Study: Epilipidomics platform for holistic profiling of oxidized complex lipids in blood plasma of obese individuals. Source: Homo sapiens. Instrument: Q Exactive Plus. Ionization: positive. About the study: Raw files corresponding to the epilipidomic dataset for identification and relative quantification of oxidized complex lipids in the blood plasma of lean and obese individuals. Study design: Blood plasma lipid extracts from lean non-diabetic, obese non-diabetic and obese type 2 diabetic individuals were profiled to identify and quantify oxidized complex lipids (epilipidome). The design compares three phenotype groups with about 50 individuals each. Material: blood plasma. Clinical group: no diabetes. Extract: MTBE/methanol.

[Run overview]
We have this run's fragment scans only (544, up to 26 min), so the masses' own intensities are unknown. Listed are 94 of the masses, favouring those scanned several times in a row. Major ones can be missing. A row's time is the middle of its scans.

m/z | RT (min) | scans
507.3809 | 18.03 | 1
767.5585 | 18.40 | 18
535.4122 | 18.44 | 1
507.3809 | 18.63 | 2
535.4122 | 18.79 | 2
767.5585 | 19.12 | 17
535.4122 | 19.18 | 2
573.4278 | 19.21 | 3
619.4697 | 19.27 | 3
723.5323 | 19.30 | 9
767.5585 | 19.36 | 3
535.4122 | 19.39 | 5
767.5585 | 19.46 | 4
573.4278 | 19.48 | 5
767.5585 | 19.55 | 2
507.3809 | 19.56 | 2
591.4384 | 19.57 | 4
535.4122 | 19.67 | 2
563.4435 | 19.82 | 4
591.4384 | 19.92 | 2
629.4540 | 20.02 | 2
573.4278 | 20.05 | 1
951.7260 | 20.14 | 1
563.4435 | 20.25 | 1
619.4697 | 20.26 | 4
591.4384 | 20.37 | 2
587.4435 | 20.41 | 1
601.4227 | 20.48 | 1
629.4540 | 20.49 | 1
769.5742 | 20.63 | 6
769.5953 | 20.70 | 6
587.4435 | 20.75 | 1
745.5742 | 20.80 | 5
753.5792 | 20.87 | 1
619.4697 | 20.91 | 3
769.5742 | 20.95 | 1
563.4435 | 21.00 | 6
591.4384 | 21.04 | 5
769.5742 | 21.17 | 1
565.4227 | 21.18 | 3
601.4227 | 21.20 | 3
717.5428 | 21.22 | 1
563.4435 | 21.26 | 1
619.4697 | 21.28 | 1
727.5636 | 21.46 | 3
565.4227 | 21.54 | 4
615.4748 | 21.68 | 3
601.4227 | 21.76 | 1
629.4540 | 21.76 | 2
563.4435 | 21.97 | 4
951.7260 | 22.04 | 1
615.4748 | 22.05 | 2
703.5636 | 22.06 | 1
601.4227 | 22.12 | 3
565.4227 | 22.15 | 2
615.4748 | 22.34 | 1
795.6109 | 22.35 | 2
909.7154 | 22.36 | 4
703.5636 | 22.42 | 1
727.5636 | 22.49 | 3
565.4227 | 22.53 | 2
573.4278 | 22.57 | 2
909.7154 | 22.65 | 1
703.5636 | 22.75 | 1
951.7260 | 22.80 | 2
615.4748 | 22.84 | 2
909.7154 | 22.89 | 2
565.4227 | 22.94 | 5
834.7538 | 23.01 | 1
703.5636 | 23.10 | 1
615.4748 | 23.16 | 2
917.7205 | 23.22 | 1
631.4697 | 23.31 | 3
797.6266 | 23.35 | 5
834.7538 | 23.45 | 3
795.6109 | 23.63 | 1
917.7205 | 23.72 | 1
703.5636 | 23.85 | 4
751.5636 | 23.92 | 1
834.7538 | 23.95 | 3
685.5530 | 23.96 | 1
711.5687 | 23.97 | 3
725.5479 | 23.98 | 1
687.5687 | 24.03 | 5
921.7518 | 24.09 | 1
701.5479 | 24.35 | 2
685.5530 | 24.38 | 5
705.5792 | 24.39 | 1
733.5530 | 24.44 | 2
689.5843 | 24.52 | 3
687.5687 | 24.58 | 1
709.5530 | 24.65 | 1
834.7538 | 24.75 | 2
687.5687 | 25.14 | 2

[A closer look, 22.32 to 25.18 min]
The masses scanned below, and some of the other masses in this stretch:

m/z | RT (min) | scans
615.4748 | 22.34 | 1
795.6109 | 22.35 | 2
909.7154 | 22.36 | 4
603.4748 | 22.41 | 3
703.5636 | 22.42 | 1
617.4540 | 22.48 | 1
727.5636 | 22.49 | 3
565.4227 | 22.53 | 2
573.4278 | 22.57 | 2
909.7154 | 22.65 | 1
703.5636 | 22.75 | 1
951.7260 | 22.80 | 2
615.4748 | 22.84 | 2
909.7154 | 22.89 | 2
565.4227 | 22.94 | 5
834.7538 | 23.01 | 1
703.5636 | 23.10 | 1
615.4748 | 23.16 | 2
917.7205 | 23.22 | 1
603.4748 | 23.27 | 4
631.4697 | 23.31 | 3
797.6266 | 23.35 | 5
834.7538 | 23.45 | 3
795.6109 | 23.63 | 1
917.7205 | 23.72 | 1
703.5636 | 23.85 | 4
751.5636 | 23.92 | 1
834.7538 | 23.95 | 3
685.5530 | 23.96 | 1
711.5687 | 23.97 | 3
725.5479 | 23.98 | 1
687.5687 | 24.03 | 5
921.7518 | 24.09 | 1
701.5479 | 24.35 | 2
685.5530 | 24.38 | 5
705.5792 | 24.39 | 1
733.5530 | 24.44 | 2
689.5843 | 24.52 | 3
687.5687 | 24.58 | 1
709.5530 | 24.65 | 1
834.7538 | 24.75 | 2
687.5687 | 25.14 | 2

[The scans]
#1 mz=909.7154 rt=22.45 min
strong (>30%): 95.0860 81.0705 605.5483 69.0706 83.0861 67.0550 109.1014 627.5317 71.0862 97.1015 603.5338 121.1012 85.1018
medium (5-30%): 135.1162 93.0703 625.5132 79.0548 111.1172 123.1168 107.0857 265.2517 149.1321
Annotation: Ion formula probably C55H98NaO8+.
Annotated peaks:
- 67.0550 C5H7+
- 69.0706 C5H9+
- 71.0862 C5H11+
- 79.0548 C6H7+
- 81.0705 C6H9+
- 83.0861 C6H11+
- 85.1018 C6H13+
- 93.0703 C7H9+
- 95.0860 C7H11+
- 97.1015 C7H13+
- 107.0857 C8H11+
- 109.1014 C8H13+
- 111.1172 C8H15+
- 121.1012 C9H13+
- 123.1168 C9H15+
- 265.2517 C16H34NaO+
- 603.5338 C37H72NaO4+

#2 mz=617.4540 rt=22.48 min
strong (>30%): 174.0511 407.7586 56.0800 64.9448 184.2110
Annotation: Ion formula probably C34H66O7P+. This scan alone may not settle the call. Some main peaks are unassigned, so the spectrum may be mixed.

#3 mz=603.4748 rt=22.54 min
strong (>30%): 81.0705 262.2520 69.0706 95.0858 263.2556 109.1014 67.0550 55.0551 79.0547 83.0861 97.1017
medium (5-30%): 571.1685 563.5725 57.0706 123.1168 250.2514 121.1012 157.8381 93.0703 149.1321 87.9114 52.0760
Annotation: Low-mass fragments fit 109.1014 C8H13+, 97.1017 C7H13+, 95.0858 C7H11+, 93.0703 C7H9+, 83.0861 C6H11+, 81.0705 C6H9+, 79.0547 C6H7+, 69.0706 C5H9+.

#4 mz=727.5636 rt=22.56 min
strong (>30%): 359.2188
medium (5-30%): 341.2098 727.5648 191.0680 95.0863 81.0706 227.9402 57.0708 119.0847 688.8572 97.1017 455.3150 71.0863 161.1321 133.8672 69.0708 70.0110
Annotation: Ion formula probably C47H76NaO4+.

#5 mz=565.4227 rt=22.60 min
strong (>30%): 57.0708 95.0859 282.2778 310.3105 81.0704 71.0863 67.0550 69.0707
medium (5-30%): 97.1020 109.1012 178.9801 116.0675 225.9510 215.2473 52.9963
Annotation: Low-mass fragments fit 109.1012 C8H13+, 97.1020 C7H13+, 95.0859 C7H11+, 81.0704 C6H9+, 71.0863 C5H11+.

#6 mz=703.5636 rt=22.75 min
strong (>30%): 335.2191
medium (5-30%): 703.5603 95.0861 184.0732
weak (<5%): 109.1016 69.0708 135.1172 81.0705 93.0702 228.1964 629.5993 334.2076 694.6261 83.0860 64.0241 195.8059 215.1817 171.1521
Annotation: Ion formula probably C45H76NaO4+.

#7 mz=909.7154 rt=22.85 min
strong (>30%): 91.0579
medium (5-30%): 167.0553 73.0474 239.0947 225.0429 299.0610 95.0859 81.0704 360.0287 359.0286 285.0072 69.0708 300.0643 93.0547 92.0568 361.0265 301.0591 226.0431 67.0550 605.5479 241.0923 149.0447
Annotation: Low-mass fragments fit 95.0859 C7H11+, 93.0547 C3H9O3+, 81.0704 C6H9+, 67.0550 C5H7+.

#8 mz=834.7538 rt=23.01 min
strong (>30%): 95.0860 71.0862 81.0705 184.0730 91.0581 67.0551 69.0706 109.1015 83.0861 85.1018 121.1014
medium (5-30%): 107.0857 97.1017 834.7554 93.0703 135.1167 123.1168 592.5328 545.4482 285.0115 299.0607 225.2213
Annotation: Low-mass fragments fit 121.1014 C9H13+, 109.1015 C8H13+, 107.0857 C8H11+, 97.1017 C7H13+, 95.0860 C7H11+, 93.0703 C7H9+, 85.1018 C6H13+, 83.0861 C6H11+, 81.0705 C6H9+, 71.0862 C5H11+, 69.0706 C5H9+.

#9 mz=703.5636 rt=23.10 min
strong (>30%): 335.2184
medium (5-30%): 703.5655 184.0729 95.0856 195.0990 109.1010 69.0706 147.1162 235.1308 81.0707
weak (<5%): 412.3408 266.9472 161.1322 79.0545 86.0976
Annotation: Ion formula probably C45H76NaO4+.

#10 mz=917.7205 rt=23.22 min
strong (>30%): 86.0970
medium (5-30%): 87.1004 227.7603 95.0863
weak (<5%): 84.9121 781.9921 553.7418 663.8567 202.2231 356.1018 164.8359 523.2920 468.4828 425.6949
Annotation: Low-mass fragments fit 95.0863 C7H11+, 86.0970 C5H12N+. Often a marker: 86.0970 (leucine or isoleucine immonium); isomers are possible.

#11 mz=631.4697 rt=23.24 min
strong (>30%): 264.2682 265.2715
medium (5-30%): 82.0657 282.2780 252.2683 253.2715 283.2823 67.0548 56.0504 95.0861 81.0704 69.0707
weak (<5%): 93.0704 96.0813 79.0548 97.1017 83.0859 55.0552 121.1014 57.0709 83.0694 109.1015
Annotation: Low-mass fragments fit 95.0861 C7H11+, 82.0657 C5H8N+, 81.0704 C6H9+, 67.0548 C5H7+.

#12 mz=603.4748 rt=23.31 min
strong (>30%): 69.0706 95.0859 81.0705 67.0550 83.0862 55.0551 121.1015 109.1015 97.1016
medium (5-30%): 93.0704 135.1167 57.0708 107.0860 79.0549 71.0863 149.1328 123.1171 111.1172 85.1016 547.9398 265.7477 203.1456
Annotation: Candidate ion formulas, none certain: C34H68O6P+, score 0.42. Low-mass fragments fit 149.1328 C11H17+, 123.1171 C9H15+, 121.1015 C9H13+, 111.1172 C8H15+, 109.1015 C8H13+, 107.0860 C8H11+, 97.1016 C7H13+, 95.0859 C7H11+, 93.0704 C7H9+, 85.1016 C6H13+, 83.0862 C6H11+, 81.0705 C6H9+, 79.0549 C6H7+, 69.0706 C5H9+, 67.0550 C5H7+.

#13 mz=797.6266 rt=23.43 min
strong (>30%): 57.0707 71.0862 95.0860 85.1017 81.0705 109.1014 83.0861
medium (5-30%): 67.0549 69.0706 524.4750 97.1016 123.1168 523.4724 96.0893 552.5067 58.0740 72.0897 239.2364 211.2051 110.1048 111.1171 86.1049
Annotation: Low-mass fragments fit 111.1171 C8H15+, 109.1014 C8H13+, 97.1016 C7H13+, 95.0860 C7H11+, 85.1017 C6H13+, 83.0861 C6H11+, 81.0705 C6H9+, 71.0862 C5H11+, 69.0706 C5H9+, 67.0549 C5H7+.

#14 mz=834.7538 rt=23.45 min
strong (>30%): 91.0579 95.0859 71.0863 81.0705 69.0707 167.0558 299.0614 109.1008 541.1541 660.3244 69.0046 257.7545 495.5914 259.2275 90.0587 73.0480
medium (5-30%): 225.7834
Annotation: Ion formula probably C52H100NO6+.

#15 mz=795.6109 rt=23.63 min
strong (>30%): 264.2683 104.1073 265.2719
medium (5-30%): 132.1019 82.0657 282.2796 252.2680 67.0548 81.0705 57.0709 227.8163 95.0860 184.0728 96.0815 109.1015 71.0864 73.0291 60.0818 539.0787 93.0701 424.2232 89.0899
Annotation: Low-mass fragments fit 109.1015 C8H13+, 104.1073 C5H14NO+, 96.0815 C6H10N+, 95.0860 C7H11+, 93.0701 C7H9+, 82.0657 C5H8N+, 81.0705 C6H9+, 73.0291 C3H5O2+, 67.0548 C5H7+. Often a marker: 104.1073 (choline); isomers are possible.

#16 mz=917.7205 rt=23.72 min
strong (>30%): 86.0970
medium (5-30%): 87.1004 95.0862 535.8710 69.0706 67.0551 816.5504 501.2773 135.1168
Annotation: Low-mass fragments fit 95.0862 C7H11+, 86.0970 C5H12N+, 69.0706 C5H9+. Often a marker: 86.0970 (leucine or isoleucine immonium); isomers are possible.

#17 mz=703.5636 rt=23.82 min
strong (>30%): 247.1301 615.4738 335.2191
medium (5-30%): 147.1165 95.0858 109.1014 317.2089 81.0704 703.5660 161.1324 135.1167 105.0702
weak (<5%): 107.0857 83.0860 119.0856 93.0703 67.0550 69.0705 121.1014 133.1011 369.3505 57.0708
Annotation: Ion formula probably C45H76NaO4+.

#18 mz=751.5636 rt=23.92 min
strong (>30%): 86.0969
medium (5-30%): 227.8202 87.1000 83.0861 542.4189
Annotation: Low-mass fragments fit 86.0969 C5H12N+, 83.0861 C6H11+. Often a marker: 86.0969 (leucine or isoleucine immonium); isomers are possible.

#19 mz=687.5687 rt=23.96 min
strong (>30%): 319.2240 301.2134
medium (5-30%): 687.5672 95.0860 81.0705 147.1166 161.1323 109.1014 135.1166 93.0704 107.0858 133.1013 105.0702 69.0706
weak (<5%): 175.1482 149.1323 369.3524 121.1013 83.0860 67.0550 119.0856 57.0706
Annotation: Ion formula probably C45H76NaO3+.

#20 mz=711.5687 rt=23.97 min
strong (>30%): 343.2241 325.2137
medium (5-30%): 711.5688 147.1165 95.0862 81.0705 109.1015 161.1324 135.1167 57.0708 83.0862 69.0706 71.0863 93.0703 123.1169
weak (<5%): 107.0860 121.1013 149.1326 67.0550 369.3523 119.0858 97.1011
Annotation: Ion formula probably C47H76NaO3+.

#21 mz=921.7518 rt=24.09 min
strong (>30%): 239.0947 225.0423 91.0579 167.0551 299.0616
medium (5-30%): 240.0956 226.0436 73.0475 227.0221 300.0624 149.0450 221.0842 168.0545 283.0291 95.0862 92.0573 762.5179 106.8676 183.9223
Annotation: Likely siloxane background ion. Confidence 0.95.

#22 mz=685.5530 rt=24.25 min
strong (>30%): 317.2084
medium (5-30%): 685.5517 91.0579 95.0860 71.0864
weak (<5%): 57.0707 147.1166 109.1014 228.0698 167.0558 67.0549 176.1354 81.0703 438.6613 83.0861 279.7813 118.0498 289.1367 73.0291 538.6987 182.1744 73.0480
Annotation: Ion formula probably C45H74NaO3+. This scan alone may not settle the call.

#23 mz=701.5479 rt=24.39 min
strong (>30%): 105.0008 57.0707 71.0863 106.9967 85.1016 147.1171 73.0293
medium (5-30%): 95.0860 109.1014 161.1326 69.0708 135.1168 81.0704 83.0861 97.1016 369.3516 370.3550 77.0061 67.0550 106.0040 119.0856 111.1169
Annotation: Low-mass fragments fit 147.1171 C11H15+, 119.0856 C9H11+, 111.1169 C8H15+, 109.1014 C8H13+, 97.1016 C7H13+, 95.0860 C7H11+, 85.1016 C6H13+, 83.0861 C6H11+, 81.0704 C6H9+, 71.0863 C5H11+, 67.0550 C5H7+.

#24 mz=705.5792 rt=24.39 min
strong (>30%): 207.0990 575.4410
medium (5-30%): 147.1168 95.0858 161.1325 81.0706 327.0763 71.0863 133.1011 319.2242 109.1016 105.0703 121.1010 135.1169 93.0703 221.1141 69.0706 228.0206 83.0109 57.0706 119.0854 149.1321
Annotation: Low-mass fragments fit 109.1016 C8H13+, 105.0703 C8H9+, 95.0858 C7H11+, 93.0703 C7H9+, 81.0706 C6H9+, 71.0863 C5H11+, 69.0706 C5H9+.

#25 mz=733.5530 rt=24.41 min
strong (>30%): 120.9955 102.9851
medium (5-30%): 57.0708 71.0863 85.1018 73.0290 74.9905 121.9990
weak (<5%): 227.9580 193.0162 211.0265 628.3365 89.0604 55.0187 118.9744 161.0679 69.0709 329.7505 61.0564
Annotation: Low-mass fragments fit 85.1018 C6H13+, 73.0290 C3H5O2+, 71.0863 C5H11+.

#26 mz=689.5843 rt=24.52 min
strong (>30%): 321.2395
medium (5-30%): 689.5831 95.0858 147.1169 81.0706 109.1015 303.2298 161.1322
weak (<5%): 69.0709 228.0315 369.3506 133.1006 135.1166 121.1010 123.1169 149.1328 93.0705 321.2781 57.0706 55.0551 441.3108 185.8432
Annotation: Ion formula probably C45H78NaO3+.

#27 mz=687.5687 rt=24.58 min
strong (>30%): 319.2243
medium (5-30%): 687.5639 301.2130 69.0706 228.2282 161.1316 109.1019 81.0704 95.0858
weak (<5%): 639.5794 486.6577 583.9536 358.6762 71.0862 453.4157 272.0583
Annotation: Ion formula probably C45H76NaO3+.

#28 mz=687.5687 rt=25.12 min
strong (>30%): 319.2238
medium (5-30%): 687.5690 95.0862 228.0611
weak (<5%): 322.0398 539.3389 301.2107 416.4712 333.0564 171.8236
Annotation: Ion formula probably C45H76NaO3+. This scan alone may not settle the call.

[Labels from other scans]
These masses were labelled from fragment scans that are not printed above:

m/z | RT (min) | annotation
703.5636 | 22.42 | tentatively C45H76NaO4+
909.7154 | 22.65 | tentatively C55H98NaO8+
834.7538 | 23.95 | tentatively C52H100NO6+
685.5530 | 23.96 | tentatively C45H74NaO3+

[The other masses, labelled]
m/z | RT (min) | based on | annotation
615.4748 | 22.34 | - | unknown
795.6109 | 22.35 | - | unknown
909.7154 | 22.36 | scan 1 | tentatively C55H98NaO8+
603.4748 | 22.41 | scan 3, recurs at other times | unknown (perhaps background, or a peak's tail)
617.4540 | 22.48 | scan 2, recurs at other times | tentatively C34H66O7P+ (the spectrum may be mixed) (perhaps background, or a peak's tail)
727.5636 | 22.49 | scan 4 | tentatively C47H76NaO4+
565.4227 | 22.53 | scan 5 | unknown
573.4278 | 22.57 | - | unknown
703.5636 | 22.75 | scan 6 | tentatively C45H76NaO4+
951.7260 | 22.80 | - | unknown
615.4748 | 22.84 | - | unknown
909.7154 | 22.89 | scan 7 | unknown
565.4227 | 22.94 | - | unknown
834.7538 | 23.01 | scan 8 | unknown
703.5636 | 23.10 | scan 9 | tentatively C45H76NaO4+
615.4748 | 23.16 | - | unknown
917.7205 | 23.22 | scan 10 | unknown
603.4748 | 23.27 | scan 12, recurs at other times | unknown (perhaps background, or a peak's tail)
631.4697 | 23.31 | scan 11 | unknown
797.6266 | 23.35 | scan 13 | unknown
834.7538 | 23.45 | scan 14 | tentatively C52H100NO6+
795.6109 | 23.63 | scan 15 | unknown
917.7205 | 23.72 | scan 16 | unknown
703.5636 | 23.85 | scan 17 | tentatively C45H76NaO4+
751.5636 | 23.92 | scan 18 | unknown
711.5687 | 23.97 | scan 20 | tentatively C47H76NaO3+
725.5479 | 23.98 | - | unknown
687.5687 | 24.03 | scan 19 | tentatively C45H76NaO3+
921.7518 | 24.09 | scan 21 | probably a siloxane background ion
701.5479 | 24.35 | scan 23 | unknown
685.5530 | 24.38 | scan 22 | tentatively C45H74NaO3+
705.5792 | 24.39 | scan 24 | unknown
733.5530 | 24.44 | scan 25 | unknown
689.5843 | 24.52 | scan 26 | tentatively C45H78NaO3+
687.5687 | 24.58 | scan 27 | tentatively C45H76NaO3+
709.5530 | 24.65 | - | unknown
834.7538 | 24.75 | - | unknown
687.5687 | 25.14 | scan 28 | tentatively C45H76NaO3+